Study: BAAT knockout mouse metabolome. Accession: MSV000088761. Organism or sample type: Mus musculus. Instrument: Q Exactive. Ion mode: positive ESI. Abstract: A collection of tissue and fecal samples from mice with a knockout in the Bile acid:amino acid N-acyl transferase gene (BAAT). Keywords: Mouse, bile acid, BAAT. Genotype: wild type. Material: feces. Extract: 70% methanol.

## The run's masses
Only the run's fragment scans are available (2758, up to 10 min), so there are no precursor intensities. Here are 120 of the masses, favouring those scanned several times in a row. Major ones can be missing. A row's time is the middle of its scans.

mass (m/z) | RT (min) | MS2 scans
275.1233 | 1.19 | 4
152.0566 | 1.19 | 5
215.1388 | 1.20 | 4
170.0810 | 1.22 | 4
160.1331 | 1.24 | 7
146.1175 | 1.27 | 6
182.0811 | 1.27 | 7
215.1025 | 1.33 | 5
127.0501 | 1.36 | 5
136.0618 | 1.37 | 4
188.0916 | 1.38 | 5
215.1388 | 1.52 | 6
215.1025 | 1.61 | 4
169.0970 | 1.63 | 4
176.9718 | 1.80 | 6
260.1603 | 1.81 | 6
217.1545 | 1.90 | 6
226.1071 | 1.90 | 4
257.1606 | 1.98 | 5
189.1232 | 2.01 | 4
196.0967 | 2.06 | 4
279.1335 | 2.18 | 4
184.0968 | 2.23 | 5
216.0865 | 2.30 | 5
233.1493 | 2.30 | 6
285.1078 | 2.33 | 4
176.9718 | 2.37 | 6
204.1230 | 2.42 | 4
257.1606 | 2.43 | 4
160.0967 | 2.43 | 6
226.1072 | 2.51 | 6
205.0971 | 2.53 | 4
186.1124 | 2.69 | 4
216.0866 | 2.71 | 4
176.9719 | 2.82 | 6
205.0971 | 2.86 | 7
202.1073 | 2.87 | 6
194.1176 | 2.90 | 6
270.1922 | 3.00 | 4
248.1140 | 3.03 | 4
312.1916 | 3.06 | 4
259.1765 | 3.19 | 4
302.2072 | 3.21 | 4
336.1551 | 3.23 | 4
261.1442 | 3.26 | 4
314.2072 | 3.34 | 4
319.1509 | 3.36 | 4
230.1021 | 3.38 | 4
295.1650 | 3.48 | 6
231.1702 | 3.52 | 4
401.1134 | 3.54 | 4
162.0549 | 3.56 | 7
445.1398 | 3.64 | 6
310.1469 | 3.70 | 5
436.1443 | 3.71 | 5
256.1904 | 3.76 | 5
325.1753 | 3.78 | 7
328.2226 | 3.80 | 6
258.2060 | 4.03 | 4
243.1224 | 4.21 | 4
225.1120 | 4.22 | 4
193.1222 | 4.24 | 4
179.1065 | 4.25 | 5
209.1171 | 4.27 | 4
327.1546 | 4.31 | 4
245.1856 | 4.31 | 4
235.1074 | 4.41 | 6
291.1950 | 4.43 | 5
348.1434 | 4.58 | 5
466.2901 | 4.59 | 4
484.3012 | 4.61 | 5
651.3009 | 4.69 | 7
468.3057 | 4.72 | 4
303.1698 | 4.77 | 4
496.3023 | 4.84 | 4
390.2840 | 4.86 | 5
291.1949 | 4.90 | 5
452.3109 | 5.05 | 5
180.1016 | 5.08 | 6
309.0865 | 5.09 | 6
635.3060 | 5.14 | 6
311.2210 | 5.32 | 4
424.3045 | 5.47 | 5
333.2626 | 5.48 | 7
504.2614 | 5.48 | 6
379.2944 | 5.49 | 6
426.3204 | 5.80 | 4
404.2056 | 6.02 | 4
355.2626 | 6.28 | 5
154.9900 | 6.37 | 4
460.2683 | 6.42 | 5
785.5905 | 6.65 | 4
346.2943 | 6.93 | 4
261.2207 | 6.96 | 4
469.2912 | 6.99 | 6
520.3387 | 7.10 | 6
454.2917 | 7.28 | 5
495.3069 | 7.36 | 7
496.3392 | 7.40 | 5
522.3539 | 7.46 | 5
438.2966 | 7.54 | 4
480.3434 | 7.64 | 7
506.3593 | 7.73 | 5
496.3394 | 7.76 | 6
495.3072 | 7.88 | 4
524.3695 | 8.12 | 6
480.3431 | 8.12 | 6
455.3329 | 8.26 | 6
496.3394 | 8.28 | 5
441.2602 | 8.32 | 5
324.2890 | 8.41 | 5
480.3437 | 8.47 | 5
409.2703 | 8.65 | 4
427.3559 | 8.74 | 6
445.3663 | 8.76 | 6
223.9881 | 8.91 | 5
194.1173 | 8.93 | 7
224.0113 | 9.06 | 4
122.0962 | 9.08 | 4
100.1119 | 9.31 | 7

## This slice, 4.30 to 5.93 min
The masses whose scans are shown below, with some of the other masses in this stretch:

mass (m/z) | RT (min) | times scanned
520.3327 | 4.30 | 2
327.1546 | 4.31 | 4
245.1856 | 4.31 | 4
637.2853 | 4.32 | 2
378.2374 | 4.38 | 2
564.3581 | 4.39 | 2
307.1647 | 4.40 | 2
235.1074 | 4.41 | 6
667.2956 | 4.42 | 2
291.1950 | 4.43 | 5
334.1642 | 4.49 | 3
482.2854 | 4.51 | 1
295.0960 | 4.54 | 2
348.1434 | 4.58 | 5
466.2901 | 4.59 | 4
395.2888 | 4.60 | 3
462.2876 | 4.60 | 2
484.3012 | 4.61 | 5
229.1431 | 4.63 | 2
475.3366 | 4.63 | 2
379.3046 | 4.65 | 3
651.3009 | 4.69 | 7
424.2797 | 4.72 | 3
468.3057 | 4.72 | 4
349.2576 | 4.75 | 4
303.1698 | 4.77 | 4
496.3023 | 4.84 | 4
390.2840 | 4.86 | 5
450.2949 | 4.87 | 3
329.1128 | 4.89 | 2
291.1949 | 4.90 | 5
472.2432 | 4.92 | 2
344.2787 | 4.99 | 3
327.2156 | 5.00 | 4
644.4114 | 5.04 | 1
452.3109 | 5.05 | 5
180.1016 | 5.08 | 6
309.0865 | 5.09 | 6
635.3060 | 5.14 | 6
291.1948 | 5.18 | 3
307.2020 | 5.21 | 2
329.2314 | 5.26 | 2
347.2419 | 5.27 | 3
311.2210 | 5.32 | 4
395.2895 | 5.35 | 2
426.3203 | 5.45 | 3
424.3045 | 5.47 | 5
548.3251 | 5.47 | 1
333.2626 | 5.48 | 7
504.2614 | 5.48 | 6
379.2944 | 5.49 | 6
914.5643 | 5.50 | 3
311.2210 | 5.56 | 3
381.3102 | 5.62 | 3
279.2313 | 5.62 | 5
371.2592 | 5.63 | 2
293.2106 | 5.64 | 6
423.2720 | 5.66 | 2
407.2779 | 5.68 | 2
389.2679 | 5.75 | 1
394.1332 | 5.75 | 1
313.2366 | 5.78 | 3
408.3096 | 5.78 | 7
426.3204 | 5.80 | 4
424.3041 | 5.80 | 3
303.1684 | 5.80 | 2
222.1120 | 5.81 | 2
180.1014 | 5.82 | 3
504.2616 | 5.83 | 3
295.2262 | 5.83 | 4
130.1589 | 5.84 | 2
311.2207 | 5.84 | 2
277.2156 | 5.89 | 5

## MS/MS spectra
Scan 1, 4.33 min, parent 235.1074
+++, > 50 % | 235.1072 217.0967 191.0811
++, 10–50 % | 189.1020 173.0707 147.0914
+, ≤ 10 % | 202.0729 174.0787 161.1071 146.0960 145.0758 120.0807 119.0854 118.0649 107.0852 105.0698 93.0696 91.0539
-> Composition C12H15N2O3+; not identified further. (p = 1.00). Class: Diazanaphthalenes.
Peak formulas, by exact mass:
235.1072 = C12H15N2O3+ (precursor)
217.0967 = C12H13N2O2+ loss of H2O
191.0811 = C10H11N2O2+ loss of C2H4O
189.1020 = C11H13N2O+ loss of CH2O2
173.0707 = C10H9N2O+ loss of C2H6O2
161.1071 = C10H13N2+ loss of C2H2O3
147.0914 = C9H11N2+ loss of C3H4O3
145.0758 = C9H9N2+ loss of C3H6O3
120.0807 = C8H10N+ loss of C4H5NO3
118.0649 = C8H8N+ loss of C4H7NO3

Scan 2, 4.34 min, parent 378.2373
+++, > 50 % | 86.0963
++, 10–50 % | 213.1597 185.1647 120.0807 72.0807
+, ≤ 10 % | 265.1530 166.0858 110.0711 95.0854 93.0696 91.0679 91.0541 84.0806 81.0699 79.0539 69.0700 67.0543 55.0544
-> Likely formula C20H31N3O4 ([M+H]+, ion C20H32N3O4+). (p = 0.99). Class: Polypeptides.
Structure candidates for C20H31N3O4 [M+H]+, most likely first:
Ile-Val-Phe, CCC(C)C(N)C(=O)NC(C(=O)NC(Cc1ccccc1)C(=O)O)C(C)C (44%)
Leu-Val-Phe, CC(C)CC(N)C(=O)NC(C(=O)NC(Cc1ccccc1)C(=O)O)C(C)C (4%)
Val-Ile-Phe, CCC(C)C(NC(=O)C(N)C(C)C)C(=O)NC(Cc1ccccc1)C(=O)O (3%)
none of these (49%)
Peak formulas, by exact mass:
213.1597 = C11H21N2O2+ loss of C9H11NO2
185.1647 = C10H21N2O+ loss of C10H11NO3
166.0858 = C9H12NO2+
120.0807 = C8H10N+
86.0963 = C5H12N+
72.0807 = C4H10N+
69.0700 = C5H9+
55.0544 = C4H7+

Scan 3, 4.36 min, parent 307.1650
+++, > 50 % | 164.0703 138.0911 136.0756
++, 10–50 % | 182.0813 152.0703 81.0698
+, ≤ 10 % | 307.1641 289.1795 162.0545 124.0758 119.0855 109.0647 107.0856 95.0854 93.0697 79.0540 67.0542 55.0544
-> Tentative composition C16H23N2O4+. (p = 0.72).
Peak formulas, by exact mass:
307.1641 = C16H23N2O4+ (precursor)
182.0813 = C9H12NO3+ loss of C7H11NO
164.0703 = C9H10NO2+ loss of C7H13NO2
162.0545 = C9H8NO2+ loss of C7H15NO2
152.0703 = C8H10NO2+ loss of C8H13NO2
138.0911 = C8H12NO+ loss of C8H11NO3
136.0756 = C8H10NO+ loss of C8H13NO3
124.0758 = C7H10NO+ loss of C9H13NO3
119.0855 = C9H11+ loss of C7H12N2O4
109.0647 = C7H9O+ loss of C9H14N2O3
107.0856 = C8H11+
95.0854 = C7H11+
93.0697 = C7H9+
81.0698 = C6H9+
79.0540 = C6H7+
67.0542 = C5H7+
55.0544 = C4H7+

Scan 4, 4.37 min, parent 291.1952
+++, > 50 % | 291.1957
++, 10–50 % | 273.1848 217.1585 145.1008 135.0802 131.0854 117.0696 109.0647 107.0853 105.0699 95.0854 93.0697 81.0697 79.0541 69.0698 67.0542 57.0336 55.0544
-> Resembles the [M+H-H2O]+ spectrum of FA 18:3;O2 (m/z 293.2111); the precursor differs by -H2. Ion formula C18H27O3+. Treat the relationship as a lead only.
Peak formulas, by exact mass:
291.1957 = C18H27O3+ (precursor)
273.1848 = C18H25O2+ loss of H2O
145.1008 = C11H13+ loss of C7H14O3
135.0802 = C9H11O+ loss of C9H16O2
131.0854 = C10H11+ loss of C8H16O3
117.0696 = C9H9+ loss of C9H18O3
109.0647 = C7H9O+ loss of C11H18O2
107.0853 = C8H11+ loss of C10H16O3
105.0699 = C8H9+ loss of C10H18O3
95.0854 = C7H11+ loss of C11H16O3
93.0697 = C7H9+ loss of C11H18O3
81.0697 = C6H9+
79.0541 = C6H7+
69.0698 = C5H9+
67.0542 = C5H7+
57.0336 = C3H5O+
55.0544 = C4H7+

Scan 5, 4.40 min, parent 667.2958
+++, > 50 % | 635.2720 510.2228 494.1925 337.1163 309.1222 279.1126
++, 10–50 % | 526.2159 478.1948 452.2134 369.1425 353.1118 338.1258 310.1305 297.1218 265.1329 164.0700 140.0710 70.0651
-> Likely formula C34H42N4O10 ([M+H]+, ion C34H43N4O10+). (p = 0.96).
Structure candidates for C34H42N4O10 [M+H]+, most likely first:
COC(=O)C1C(=O)C2=C(C)C(CC3NC(=O)C(C)=C3CCO)=NC2C1c1[nH]c(CC2NC(=O)C(C(O)CO)=C2C)c(C)c1CCC(=O)O (15%)
none of these (85%)
Peak formulas, by exact mass:
635.2720 = C33H39N4O9+ loss of CH4O
526.2159 = C27H32N3O8+ loss of C7H11NO2
510.2228 = C27H32N3O7+ loss of C7H11NO3
494.1925 = C26H28N3O7+ loss of C8H15NO3
478.1948 = C26H28N3O6+ loss of C8H15NO4
452.2134 = C22H32N2O8+•
369.1425 = C17H23NO8+•
353.1118 = C19H17N2O5+
338.1258 = C19H18N2O4+•
337.1163 = C16H19NO7+•
310.1305 = C18H18N2O3+•
309.1222 = C18H17N2O3+
297.1218 = C17H17N2O3+
279.1126 = C17H15N2O2+
265.1329 = C17H17N2O+
164.0700 = C9H10NO2+
140.0710 = C7H10NO2+
70.0651 = C4H8N+

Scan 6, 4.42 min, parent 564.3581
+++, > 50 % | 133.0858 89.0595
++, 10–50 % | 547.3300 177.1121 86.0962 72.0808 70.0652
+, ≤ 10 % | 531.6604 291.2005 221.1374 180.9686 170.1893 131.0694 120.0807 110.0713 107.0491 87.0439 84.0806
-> Composition C24H54NO13+; not identified further. (p = 1.00). Class: Organooxygen compounds.
Peak formulas, by exact mass:
547.3300 = C24H51O13+ loss of NH3
221.1374 = C10H21O5+
177.1121 = C8H17O4+
170.1893 = C11H24N+
133.0858 = C6H13O3+
131.0694 = C6H11O3+
107.0491 = C7H7O+
89.0595 = C4H9O2+
87.0439 = C4H7O2+

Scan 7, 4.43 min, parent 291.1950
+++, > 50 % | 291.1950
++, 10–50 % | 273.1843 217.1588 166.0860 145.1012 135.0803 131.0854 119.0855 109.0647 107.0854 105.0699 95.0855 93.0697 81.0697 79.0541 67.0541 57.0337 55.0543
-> Composition C18H27O3+; not identified further. (p = 1.00).
Peak formulas, by exact mass:
291.1950 = C18H27O3+ (precursor)
273.1843 = C18H25O2+ loss of H2O
217.1588 = C15H21O+ loss of C3H6O2
145.1012 = C11H13+ loss of C7H14O3
135.0803 = C9H11O+ loss of C9H16O2
131.0854 = C10H11+ loss of C8H16O3
119.0855 = C9H11+ loss of C9H16O3
109.0647 = C7H9O+ loss of C11H18O2
107.0854 = C8H11+ loss of C10H16O3
105.0699 = C8H9+ loss of C10H18O3
95.0855 = C7H11+ loss of C11H16O3
93.0697 = C7H9+ loss of C11H18O3
81.0697 = C6H9+
79.0541 = C6H7+
67.0541 = C5H7+
57.0337 = C3H5O+
55.0543 = C4H7+

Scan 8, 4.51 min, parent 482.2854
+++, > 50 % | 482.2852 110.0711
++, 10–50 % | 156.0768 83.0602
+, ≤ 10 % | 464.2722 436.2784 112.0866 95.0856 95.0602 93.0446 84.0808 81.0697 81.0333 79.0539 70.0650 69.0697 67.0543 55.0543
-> Tentative composition C24H40N3O7+. (p = 0.66). Class: Carboxylic acids and derivatives.
Peak formulas, by exact mass:
482.2852 = C24H40N3O7+ (precursor)
436.2784 = C23H38N3O5+ loss of CH2O2
156.0768 = C6H10N3O2+
112.0866 = C5H10N3+
110.0711 = C5H8N3+
95.0856 = C7H11+
95.0602 = C5H7N2+
93.0446 = C5H5N2+
84.0808 = C5H10N+
83.0602 = C4H7N2+
81.0697 = C6H9+
81.0333 = C5H5O+
79.0539 = C6H7+
70.0650 = C4H8N+
69.0697 = C5H9+
67.0543 = C5H7+
55.0543 = C4H7+

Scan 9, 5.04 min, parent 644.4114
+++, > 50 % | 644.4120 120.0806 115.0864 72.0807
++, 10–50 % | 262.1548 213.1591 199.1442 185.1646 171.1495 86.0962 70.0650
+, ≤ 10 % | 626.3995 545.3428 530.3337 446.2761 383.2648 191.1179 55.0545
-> Tentative composition C33H54N7O6+. (p = 0.89). Class: Carboxylic acids and derivatives.
Peak formulas, by exact mass:
644.4120 = C33H54N7O6+ (precursor)
626.3995 = C33H52N7O5+ loss of H2O
545.3428 = C28H45N6O5+ loss of C5H9NO
530.3337 = C28H44N5O5+ loss of C5H10N2O
446.2761 = C23H36N5O4+ loss of C10H18N2O2
383.2648 = C19H35N4O4+
262.1548 = C14H20N3O2+
213.1591 = C11H21N2O2+
199.1442 = C10H19N2O2+
191.1179 = C11H15N2O+
185.1646 = C10H21N2O+
171.1495 = C9H19N2O+
120.0806 = C8H10N+
115.0864 = C5H11N2O+
86.0962 = C5H12N+
72.0807 = C4H10N+
70.0650 = C4H8N+
55.0545 = C4H7+

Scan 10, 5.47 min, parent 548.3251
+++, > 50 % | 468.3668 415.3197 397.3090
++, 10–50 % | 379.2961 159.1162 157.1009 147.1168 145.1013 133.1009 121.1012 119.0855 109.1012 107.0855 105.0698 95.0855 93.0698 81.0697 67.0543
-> Composition C27H50NO8S+; not identified further. (p = 1.00). Class: Steroids and steroid derivatives.
Peak formulas, by exact mass:
468.3668 = C27H50NO5+ loss of SO3
159.1162 = C12H15+
157.1009 = C12H13+
147.1168 = C11H15+
145.1013 = C11H13+
133.1009 = C10H13+
121.1012 = C9H13+
119.0855 = C9H11+
109.1012 = C8H13+
107.0855 = C8H11+
105.0698 = C8H9+
95.0855 = C7H11+
93.0698 = C7H9+
81.0697 = C6H9+
67.0543 = C5H7+

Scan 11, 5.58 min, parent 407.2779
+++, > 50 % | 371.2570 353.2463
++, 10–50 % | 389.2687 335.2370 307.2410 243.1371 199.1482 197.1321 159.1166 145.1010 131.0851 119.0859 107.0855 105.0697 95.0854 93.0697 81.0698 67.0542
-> Neutral formula C24H38O5 ([M+H]+); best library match 3-alpha-7-beta-12-keto, SMILES CC(CCC(=O)O)C1CCC2C3C(O)CC4CC(O)CCC4(C)C3CC(=O)C12C. Belongs to Lipids and lipid-like molecules > Steroids and steroid derivatives.
Peak formulas, by exact mass:
389.2687 = C24H37O4+ loss of H2O
371.2570 = C24H35O3+ loss of 2 H2O
353.2463 = C24H33O2+ loss of 3 H2O
335.2370 = C24H31O+
307.2410 = C23H31+
199.1482 = C15H19+
197.1321 = C15H17+
159.1166 = C12H15+
145.1010 = C11H13+
131.0851 = C10H11+
119.0859 = C9H11+
107.0855 = C8H11+
105.0697 = C8H9+
95.0854 = C7H11+
93.0697 = C7H9+
81.0698 = C6H9+

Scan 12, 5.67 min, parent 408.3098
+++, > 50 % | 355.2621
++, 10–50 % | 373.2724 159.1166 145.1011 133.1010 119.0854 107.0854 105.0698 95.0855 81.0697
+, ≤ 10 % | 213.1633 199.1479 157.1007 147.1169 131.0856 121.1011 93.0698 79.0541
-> Composition C24H42NO4+; not identified further. (p = 1.00). Class: Steroids and steroid derivatives.
Structure candidates for C24H38O4 [M+NH4]+, most likely first:
Apocholic acid, CC(CCC(=O)O)C1CCC2=C3CCC4CC(O)CCC4(C)C3CC(O)C21C (37%)
7alpha-hydroxy-3-oxo-5beta-cholan-24-oate, CC(CCC(=O)O)C1CCC2C3C(O)CC4CC(=O)CCC4(C)C3CCC12C (7%)
none of these (56%)
Peak formulas, by exact mass:
373.2724 = C24H37O3+ loss of H2O + NH3
355.2621 = C24H35O2+ loss of 2 H2O + NH3
213.1633 = C16H21+
199.1479 = C15H19+
159.1166 = C12H15+
157.1007 = C12H13+
147.1169 = C11H15+
145.1011 = C11H13+
133.1010 = C10H13+
131.0856 = C10H11+
121.1011 = C9H13+
119.0854 = C9H11+
107.0854 = C8H11+
105.0698 = C8H9+
95.0855 = C7H11+
93.0698 = C7H9+
81.0697 = C6H9+
79.0541 = C6H7+

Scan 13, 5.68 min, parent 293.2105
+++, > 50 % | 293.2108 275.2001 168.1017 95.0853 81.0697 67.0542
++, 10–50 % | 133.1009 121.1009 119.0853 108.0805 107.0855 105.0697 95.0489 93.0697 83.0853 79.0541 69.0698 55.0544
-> Composition C18H29O3+; not identified further. (p = 1.00). Class: Fatty Acyls.
Peak formulas, by exact mass:
293.2108 = C18H29O3+ (precursor)
275.2001 = C18H27O2+ loss of H2O
133.1009 = C10H13+ loss of C8H16O3
121.1009 = C9H13+ loss of C9H16O3
119.0853 = C9H11+ loss of C9H18O3
107.0855 = C8H11+ loss of C10H18O3
105.0697 = C8H9+ loss of C10H20O3
95.0853 = C7H11+ loss of C11H18O3
95.0489 = C6H7O+ loss of C12H22O2
93.0697 = C7H9+
83.0853 = C6H11+
81.0697 = C6H9+
79.0541 = C6H7+
69.0698 = C5H9+
67.0542 = C5H7+
55.0544 = C4H7+

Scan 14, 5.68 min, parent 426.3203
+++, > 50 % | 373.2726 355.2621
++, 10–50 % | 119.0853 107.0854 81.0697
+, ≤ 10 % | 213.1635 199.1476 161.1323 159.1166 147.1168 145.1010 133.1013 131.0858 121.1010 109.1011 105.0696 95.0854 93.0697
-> Level 2: cholic acid | C24H40O5 | [M+NH4]+ | CC(CCC(=O)O)C1CCC2C3C(O)CC4CC(O)CCC4(C)C3CC(O)C12C Isomers are not excluded. Compound class: Lipids and lipid-like molecules > Steroids and steroid derivatives.
Peak formulas, by exact mass:
373.2726 = C24H37O3+ loss of 2 H2O + NH3
355.2621 = C24H35O2+
213.1635 = C16H21+
199.1476 = C15H19+
161.1323 = C12H17+
159.1166 = C12H15+
147.1168 = C11H15+
145.1010 = C11H13+
133.1013 = C10H13+
131.0858 = C10H11+
121.1010 = C9H13+
119.0853 = C9H11+
109.1011 = C8H13+
107.0854 = C8H11+
105.0696 = C8H9+
95.0854 = C7H11+
93.0697 = C7H9+
81.0697 = C6H9+

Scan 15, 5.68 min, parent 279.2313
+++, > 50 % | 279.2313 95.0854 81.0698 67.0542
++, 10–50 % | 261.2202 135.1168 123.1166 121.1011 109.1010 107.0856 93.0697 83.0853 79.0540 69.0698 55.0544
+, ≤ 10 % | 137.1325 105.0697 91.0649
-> Composition C18H31O2+; not identified further. (p = 1.00). Class: Fatty Acyls. Possibly formed in the source.
Peak formulas, by exact mass:
279.2313 = C18H31O2+ (precursor)
261.2202 = C18H29O+ loss of H2O
137.1325 = C10H17+ loss of C8H14O2
135.1168 = C10H15+ loss of C8H16O2
123.1166 = C9H15+ loss of C9H16O2
121.1011 = C9H13+ loss of C9H18O2
109.1010 = C8H13+ loss of C10H18O2
107.0856 = C8H11+ loss of C10H20O2
105.0697 = C8H9+ loss of C10H22O2
95.0854 = C7H11+ loss of C11H20O2
93.0697 = C7H9+ loss of C11H22O2
83.0853 = C6H11+ loss of C12H20O2
81.0698 = C6H9+ loss of C12H22O2
79.0540 = C6H7+
69.0698 = C5H9+
67.0542 = C5H7+
55.0544 = C4H7+

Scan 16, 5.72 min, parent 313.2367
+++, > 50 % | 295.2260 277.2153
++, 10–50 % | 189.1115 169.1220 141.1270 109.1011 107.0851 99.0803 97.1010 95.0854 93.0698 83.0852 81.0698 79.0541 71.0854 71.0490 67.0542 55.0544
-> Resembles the [M+H-H2O]+ spectrum of 8-hydroxy-8-(3-octyloxiran-2-yl)octanoic acid (CCCCCCCCC1OC1C(O)CCCCCCC(=O)O, m/z 297.2424); the precursor differs by +O. That gives C18H33O4+. Reads as an extra oxygen (hydroxylated or oxidized form). The scaffold is a hypothesis.
Peak formulas, by exact mass:
295.2260 = C18H31O3+ loss of H2O
277.2153 = C18H29O2+ loss of 2 H2O
141.1270 = C9H17O+ loss of C9H16O3
109.1011 = C8H13+
107.0851 = C8H11+
99.0803 = C6H11O+
97.1010 = C7H13+
95.0854 = C7H11+
93.0698 = C7H9+
83.0852 = C6H11+
81.0698 = C6H9+
79.0541 = C6H7+
71.0854 = C5H11+
71.0490 = C4H7O+
67.0542 = C5H7+
55.0544 = C4H7+

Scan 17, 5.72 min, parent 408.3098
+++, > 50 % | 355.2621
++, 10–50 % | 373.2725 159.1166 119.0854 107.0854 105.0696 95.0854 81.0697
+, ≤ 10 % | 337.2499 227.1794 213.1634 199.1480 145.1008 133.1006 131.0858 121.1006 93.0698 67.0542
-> Composition C24H42NO4+; not identified further. (p = 1.00). Class: Steroids and steroid derivatives.
Structure candidates for C24H38O4 [M+NH4]+, most likely first:
Apocholic acid, CC(CCC(=O)O)C1CCC2=C3CCC4CC(O)CCC4(C)C3CC(O)C21C (37%)
7alpha-hydroxy-3-oxo-5beta-cholan-24-oate, CC(CCC(=O)O)C1CCC2C3C(O)CC4CC(=O)CCC4(C)C3CCC12C (7%)
none of these (56%)
Peak formulas, by exact mass:
373.2725 = C24H37O3+ loss of H2O + NH3
355.2621 = C24H35O2+ loss of 2 H2O + NH3
213.1634 = C16H21+
199.1480 = C15H19+
159.1166 = C12H15+
145.1008 = C11H13+
133.1006 = C10H13+
131.0858 = C10H11+
121.1006 = C9H13+
119.0854 = C9H11+
107.0854 = C8H11+
105.0696 = C8H9+
95.0854 = C7H11+
93.0698 = C7H9+
81.0697 = C6H9+
67.0542 = C5H7+

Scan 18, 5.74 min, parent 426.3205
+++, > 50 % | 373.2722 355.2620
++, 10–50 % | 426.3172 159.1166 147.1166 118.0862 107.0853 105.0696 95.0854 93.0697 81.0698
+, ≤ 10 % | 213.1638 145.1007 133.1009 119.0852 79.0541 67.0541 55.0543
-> Composition C24H44NO5+; not identified further. (p = 1.00). Class: Steroids and steroid derivatives.
Peak formulas, by exact mass:
426.3172 = C24H44NO5+ (precursor)
373.2722 = C24H37O3+ loss of 2 H2O + NH3
355.2620 = C24H35O2+
213.1638 = C16H21+
159.1166 = C12H15+
147.1166 = C11H15+
145.1007 = C11H13+
133.1009 = C10H13+
119.0852 = C9H11+
107.0853 = C8H11+
105.0696 = C8H9+
95.0854 = C7H11+
93.0697 = C7H9+
81.0698 = C6H9+
79.0541 = C6H7+
67.0541 = C5H7+
55.0543 = C4H7+

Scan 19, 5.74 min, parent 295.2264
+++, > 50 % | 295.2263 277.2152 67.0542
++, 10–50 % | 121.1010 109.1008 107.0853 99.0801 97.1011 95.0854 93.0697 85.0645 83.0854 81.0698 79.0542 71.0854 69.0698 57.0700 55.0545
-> Composition C18H31O3+; not identified further. (p = 1.00).
Peak formulas, by exact mass:
295.2263 = C18H31O3+ (precursor)
277.2152 = C18H29O2+ loss of H2O
121.1010 = C9H13+ loss of C9H18O3
109.1008 = C8H13+ loss of C10H18O3
107.0853 = C8H11+ loss of C10H20O3
99.0801 = C6H11O+ loss of C12H20O2
97.1011 = C7H13+ loss of C11H18O3
95.0854 = C7H11+
93.0697 = C7H9+
85.0645 = C5H9O+
83.0854 = C6H11+
81.0698 = C6H9+
79.0542 = C6H7+
71.0854 = C5H11+
69.0698 = C5H9+
67.0542 = C5H7+
57.0700 = C4H9+
55.0545 = C4H7+

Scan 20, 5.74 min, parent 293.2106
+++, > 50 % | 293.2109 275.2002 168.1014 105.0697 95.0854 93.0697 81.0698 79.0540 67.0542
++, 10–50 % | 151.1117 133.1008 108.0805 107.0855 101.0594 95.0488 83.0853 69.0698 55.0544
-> Composition C18H29O3+; not identified further. (p = 1.00). Class: Fatty Acyls.
Peak formulas, by exact mass:
293.2109 = C18H29O3+ (precursor)
275.2002 = C18H27O2+ loss of H2O
151.1117 = C10H15O+ loss of C8H14O2
133.1008 = C10H13+ loss of C8H16O3
107.0855 = C8H11+ loss of C10H18O3
105.0697 = C8H9+ loss of C10H20O3
101.0594 = C5H9O2+ loss of C13H20O
95.0854 = C7H11+ loss of C11H18O3
95.0488 = C6H7O+ loss of C12H22O2
93.0697 = C7H9+
83.0853 = C6H11+
81.0698 = C6H9+
79.0540 = C6H7+
69.0698 = C5H9+
67.0542 = C5H7+
55.0544 = C4H7+

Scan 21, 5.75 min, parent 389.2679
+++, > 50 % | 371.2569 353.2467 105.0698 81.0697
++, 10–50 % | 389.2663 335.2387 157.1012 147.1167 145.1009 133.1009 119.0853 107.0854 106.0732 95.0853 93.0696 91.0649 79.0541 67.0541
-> Comes out with scan 11, and together they fit one molecule, C24H38O5, as [M+H]+ there and [M+H-H2O]+ here. So this ion is probably C24H37O4+.
Peak formulas, by exact mass:
389.2663 = C24H37O4+ (precursor)
371.2569 = C24H35O3+ loss of H2O
353.2467 = C24H33O2+ loss of 2 H2O
157.1012 = C12H13+
147.1167 = C11H15+
145.1009 = C11H13+
133.1009 = C10H13+
119.0853 = C9H11+
107.0854 = C8H11+
105.0698 = C8H9+
95.0853 = C7H11+
93.0696 = C7H9+
81.0697 = C6H9+
79.0541 = C6H7+
67.0541 = C5H7+

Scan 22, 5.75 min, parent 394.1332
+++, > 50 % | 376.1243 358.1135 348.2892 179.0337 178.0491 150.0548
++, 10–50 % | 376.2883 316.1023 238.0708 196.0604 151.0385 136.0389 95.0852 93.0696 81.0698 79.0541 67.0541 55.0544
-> Likely formula C15H23NO11 ([M+H]+, ion C15H24NO11+). (p = 0.90).
Structure candidates for C15H23NO11 [M+H]+, most likely first:
CC(=O)NC1C(O)CC(O)(C(=O)O)OC1C(OC(C)=O)C(O)COC(C)=O (29%)
CC(=O)NC(C(O)CC(=O)C(=O)O)C(O)C(OC(C)=O)C(O)COC(C)=O (7%)
CC(=O)NC1C(O)CC(O)(C(=O)O)OC1C(O)C(COC(C)=O)OC(C)=O (5%)
CC(=O)OCC(O)C(O)C1OC(O)(C(=O)O)C(C(C)=O)C(OC(C)=O)C1N (5%)
none of these (54%)
Peak formulas, by exact mass:
376.1243 = C15H22NO10+ loss of H2O
358.1135 = C15H20NO9+ loss of 2 H2O
316.1023 = C13H18NO8+ loss of C2H6O3
196.0604 = C9H10NO4+ loss of C6H14O7
179.0337 = C9H7O4+
178.0491 = C9H8NO3+
151.0385 = C8H7O3+
150.0548 = C8H8NO2+
136.0389 = C7H6NO2+
95.0852 = C7H11+
93.0696 = C7H9+
81.0698 = C6H9+
79.0541 = C6H7+
67.0541 = C5H7+
55.0544 = C4H7+

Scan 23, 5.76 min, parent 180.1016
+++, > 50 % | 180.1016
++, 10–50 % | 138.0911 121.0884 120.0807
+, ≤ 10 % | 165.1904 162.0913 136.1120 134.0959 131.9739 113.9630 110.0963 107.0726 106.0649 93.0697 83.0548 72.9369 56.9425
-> Composition C10H14NO2+; not identified further. (p = 0.99). Class: Pyridines and derivatives.
Peak formulas, by exact mass:
180.1016 = C10H14NO2+ (precursor)
162.0913 = C10H12NO+ loss of H2O
138.0911 = C8H12NO+ loss of C2H2O
136.1120 = C9H14N+ loss of CO2
134.0959 = C9H12N+ loss of CH2O2
121.0884 = C8H11N+•
120.0807 = C8H10N+ loss of C2H4O2
110.0963 = C7H12N+ loss of C3H2O2
93.0697 = C7H9+ loss of C3H5NO2

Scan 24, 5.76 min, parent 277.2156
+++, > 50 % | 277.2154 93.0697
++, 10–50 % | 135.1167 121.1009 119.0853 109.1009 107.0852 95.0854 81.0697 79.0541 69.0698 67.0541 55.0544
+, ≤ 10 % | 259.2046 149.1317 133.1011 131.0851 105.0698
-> Composition C18H29O2+; not identified further. (p = 1.00). Class: Fatty Acyls.
Peak formulas, by exact mass:
277.2154 = C18H29O2+ (precursor)
259.2046 = C18H27O+ loss of H2O
149.1317 = C11H17+ loss of C7H12O2
135.1167 = C10H15+ loss of C8H14O2
133.1011 = C10H13+ loss of C8H16O2
131.0851 = C10H11+ loss of C8H18O2
121.1009 = C9H13+ loss of C9H16O2
119.0853 = C9H11+ loss of C9H18O2
109.1009 = C8H13+ loss of C10H16O2
107.0852 = C8H11+ loss of C10H18O2
105.0698 = C8H9+ loss of C10H20O2
95.0854 = C7H11+ loss of C11H18O2
93.0697 = C7H9+ loss of C11H20O2
81.0697 = C6H9+ loss of C12H20O2
79.0541 = C6H7+ loss of C12H22O2
69.0698 = C5H9+
67.0541 = C5H7+
55.0544 = C4H7+

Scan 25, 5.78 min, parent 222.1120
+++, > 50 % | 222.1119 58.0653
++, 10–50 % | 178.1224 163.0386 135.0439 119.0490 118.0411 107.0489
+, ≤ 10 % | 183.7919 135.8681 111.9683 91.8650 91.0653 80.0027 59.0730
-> Composition C12H16NO3+; not identified further. (p = 1.00).
Peak formulas, by exact mass:
222.1119 = C12H16NO3+ (precursor)
178.1224 = C11H16NO+ loss of CO2
163.0386 = C9H7O3+ loss of C3H9N
135.0439 = C8H7O2+ loss of C4H9NO
119.0490 = C8H7O+ loss of C4H9NO2
118.0411 = C8H6O+•
107.0489 = C7H7O+ loss of C5H9NO2
58.0653 = C3H8N+ loss of C9H8O3

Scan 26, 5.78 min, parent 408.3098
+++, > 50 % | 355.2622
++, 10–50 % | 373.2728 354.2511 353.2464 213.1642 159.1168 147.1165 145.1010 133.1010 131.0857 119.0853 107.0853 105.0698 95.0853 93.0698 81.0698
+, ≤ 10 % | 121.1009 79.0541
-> Composition C24H42NO4+; not identified further. (p = 1.00). Class: Steroids and steroid derivatives.
Structure candidates for C24H38O4 [M+NH4]+, most likely first:
Apocholic acid, CC(CCC(=O)O)C1CCC2=C3CCC4CC(O)CCC4(C)C3CC(O)C21C (37%)
7alpha-hydroxy-3-oxo-5beta-cholan-24-oate, CC(CCC(=O)O)C1CCC2C3C(O)CC4CC(=O)CCC4(C)C3CCC12C (7%)
none of these (56%)
Peak formulas, by exact mass:
373.2728 = C24H37O3+ loss of H2O + NH3
355.2622 = C24H35O2+ loss of 2 H2O + NH3
213.1642 = C16H21+
159.1168 = C12H15+
147.1165 = C11H15+
145.1010 = C11H13+
133.1010 = C10H13+
131.0857 = C10H11+
121.1009 = C9H13+
119.0853 = C9H11+
107.0853 = C8H11+
105.0698 = C8H9+
95.0853 = C7H11+
93.0698 = C7H9+
81.0698 = C6H9+
79.0541 = C6H7+

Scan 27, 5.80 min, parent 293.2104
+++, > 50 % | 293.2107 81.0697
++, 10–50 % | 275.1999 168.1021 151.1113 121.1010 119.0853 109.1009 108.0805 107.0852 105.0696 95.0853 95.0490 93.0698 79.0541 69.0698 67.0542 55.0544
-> Composition C18H29O3+; not identified further. (p = 1.00). Class: Fatty Acyls.
Peak formulas, by exact mass:
293.2107 = C18H29O3+ (precursor)
275.1999 = C18H27O2+ loss of H2O
151.1113 = C10H15O+ loss of C8H14O2
121.1010 = C9H13+ loss of C9H16O3
119.0853 = C9H11+ loss of C9H18O3
109.1009 = C8H13+ loss of C10H16O3
107.0852 = C8H11+ loss of C10H18O3
105.0696 = C8H9+ loss of C10H20O3
95.0853 = C7H11+ loss of C11H18O3
95.0490 = C6H7O+ loss of C12H22O2
93.0698 = C7H9+
81.0697 = C6H9+
79.0541 = C6H7+
69.0698 = C5H9+
67.0542 = C5H7+
55.0544 = C4H7+

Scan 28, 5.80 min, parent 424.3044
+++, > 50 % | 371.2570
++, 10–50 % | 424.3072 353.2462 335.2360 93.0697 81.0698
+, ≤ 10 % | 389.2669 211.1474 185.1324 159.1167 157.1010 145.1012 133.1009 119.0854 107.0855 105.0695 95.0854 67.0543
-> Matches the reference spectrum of 3-Dehydrocholic acid. Formula C24H38O5, ion [M+NH4]+, structure CC(CCC(=O)O)C1CCC2C3C(O)CC4CC(=O)CCC4(C)C3CC(O)C12C. Class: Lipids and lipid-like molecules > Steroids and steroid derivatives.
Peak formulas, by exact mass:
424.3072 = C24H42NO5+ (precursor)
371.2570 = C24H35O3+ loss of 2 H2O + NH3
353.2462 = C24H33O2+
335.2360 = C24H31O+
211.1474 = C16H19+
185.1324 = C14H17+
159.1167 = C12H15+
157.1010 = C12H13+
145.1012 = C11H13+
133.1009 = C10H13+
119.0854 = C9H11+
107.0855 = C8H11+
105.0695 = C8H9+
95.0854 = C7H11+
93.0697 = C7H9+
81.0698 = C6H9+
67.0543 = C5H7+

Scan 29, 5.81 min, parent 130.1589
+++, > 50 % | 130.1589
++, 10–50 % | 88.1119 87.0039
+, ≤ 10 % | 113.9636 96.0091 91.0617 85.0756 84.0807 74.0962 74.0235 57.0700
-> Composition C8H20N+; not identified further. (p = 1.00). Class: Organonitrogen compounds.
Peak formulas, by exact mass:
130.1589 = C8H20N+ (precursor)
88.1119 = C5H14N+ loss of C3H6
74.0962 = C4H12N+ loss of C4H8
57.0700 = C4H9+ loss of C4H11N

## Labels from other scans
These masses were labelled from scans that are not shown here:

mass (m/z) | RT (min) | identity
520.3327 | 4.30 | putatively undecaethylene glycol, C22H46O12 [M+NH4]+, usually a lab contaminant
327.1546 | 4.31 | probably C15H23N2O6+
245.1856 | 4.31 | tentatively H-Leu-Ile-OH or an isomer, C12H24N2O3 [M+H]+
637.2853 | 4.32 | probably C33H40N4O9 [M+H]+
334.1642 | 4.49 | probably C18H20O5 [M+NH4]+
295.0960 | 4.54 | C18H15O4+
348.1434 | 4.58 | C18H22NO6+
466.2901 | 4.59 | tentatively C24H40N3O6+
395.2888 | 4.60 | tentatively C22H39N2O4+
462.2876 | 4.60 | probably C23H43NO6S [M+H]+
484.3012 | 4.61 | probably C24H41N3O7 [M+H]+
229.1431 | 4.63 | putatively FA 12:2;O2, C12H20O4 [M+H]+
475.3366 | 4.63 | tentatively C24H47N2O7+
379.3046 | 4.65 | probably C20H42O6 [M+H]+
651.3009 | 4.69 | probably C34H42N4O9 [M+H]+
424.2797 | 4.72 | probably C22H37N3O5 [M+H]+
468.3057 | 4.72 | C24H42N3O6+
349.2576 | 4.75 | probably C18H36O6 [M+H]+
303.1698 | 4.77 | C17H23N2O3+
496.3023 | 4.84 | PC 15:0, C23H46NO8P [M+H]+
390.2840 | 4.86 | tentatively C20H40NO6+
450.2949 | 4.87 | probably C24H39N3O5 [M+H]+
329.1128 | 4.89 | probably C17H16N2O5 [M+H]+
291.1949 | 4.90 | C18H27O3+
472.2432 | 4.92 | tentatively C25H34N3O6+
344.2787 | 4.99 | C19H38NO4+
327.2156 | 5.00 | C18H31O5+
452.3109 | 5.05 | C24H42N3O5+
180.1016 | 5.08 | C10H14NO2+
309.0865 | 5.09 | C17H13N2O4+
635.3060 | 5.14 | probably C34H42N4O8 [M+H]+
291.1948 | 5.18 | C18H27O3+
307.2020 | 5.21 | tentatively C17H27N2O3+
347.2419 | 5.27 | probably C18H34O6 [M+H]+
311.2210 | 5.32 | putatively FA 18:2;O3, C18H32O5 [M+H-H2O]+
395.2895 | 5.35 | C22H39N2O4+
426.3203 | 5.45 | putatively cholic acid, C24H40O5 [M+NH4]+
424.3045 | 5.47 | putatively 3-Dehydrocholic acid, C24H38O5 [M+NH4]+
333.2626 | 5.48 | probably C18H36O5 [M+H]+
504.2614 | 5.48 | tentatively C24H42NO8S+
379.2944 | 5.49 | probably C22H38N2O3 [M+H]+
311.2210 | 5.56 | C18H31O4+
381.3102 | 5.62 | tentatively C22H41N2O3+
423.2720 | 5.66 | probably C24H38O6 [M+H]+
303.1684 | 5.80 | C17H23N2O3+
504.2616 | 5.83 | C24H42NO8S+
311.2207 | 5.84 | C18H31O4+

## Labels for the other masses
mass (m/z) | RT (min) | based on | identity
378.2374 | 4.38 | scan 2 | probably C20H31N3O4 [M+H]+
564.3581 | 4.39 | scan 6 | C24H54NO13+
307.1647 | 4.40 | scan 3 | tentatively C16H23N2O4+
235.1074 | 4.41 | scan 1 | C12H15N2O3+
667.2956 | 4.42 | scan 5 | probably C34H42N4O10 [M+H]+
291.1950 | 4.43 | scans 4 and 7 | C18H27O3+
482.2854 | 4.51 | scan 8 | tentatively C24H40N3O7+
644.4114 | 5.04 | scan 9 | tentatively C33H54N7O6+
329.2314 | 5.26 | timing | probably [M+H]+ of the molecule that gives 311.2210 (putatively FA 18:2;O3)
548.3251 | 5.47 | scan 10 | C27H50NO8S+
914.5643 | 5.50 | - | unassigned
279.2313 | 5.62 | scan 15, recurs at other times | C18H31O2+ (perhaps background, or a peak's tail)
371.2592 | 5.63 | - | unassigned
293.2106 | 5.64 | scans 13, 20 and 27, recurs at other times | C18H29O3+ (perhaps background, or a peak's tail)
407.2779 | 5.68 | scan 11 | putatively 3-alpha-7-beta-12-keto, C24H38O5 [M+H]+
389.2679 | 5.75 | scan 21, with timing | probably [M+H-H2O]+ of the molecule that gives 407.2779 (putatively 3-alpha-7-beta-12-keto)
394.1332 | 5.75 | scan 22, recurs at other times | probably C15H23NO11 [M+H]+ (perhaps background, or a peak's tail)
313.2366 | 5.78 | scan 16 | C18H33O4+
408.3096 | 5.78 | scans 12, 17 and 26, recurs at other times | C24H42NO4+ (perhaps background, or a peak's tail)
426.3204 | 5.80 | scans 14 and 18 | putatively cholic acid, C24H40O5 [M+NH4]+
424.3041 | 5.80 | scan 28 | putatively 3-Dehydrocholic acid, C24H38O5 [M+NH4]+
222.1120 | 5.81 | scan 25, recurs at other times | C12H16NO3+ (perhaps background, or a peak's tail)
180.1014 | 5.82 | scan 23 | C10H14NO2+
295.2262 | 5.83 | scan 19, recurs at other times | C18H31O3+ (perhaps background, or a peak's tail)
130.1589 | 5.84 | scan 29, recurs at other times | C8H20N+ (perhaps background, or a peak's tail)
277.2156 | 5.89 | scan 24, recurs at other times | C18H29O2+ (perhaps background, or a peak's tail)

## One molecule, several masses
- At 5.32 min, 2 masses probably come from one molecule, putatively FA 18:2;O3 (C18H32O5): 311.2210 [M+H-H2O]+ and 329.2314 [M+H]+.
- At 5.68 min, 2 masses probably come from one molecule, putatively 3-alpha-7-beta-12-keto (C24H38O5): 407.2779 [M+H]+ and 389.2679 [M+H-H2O]+.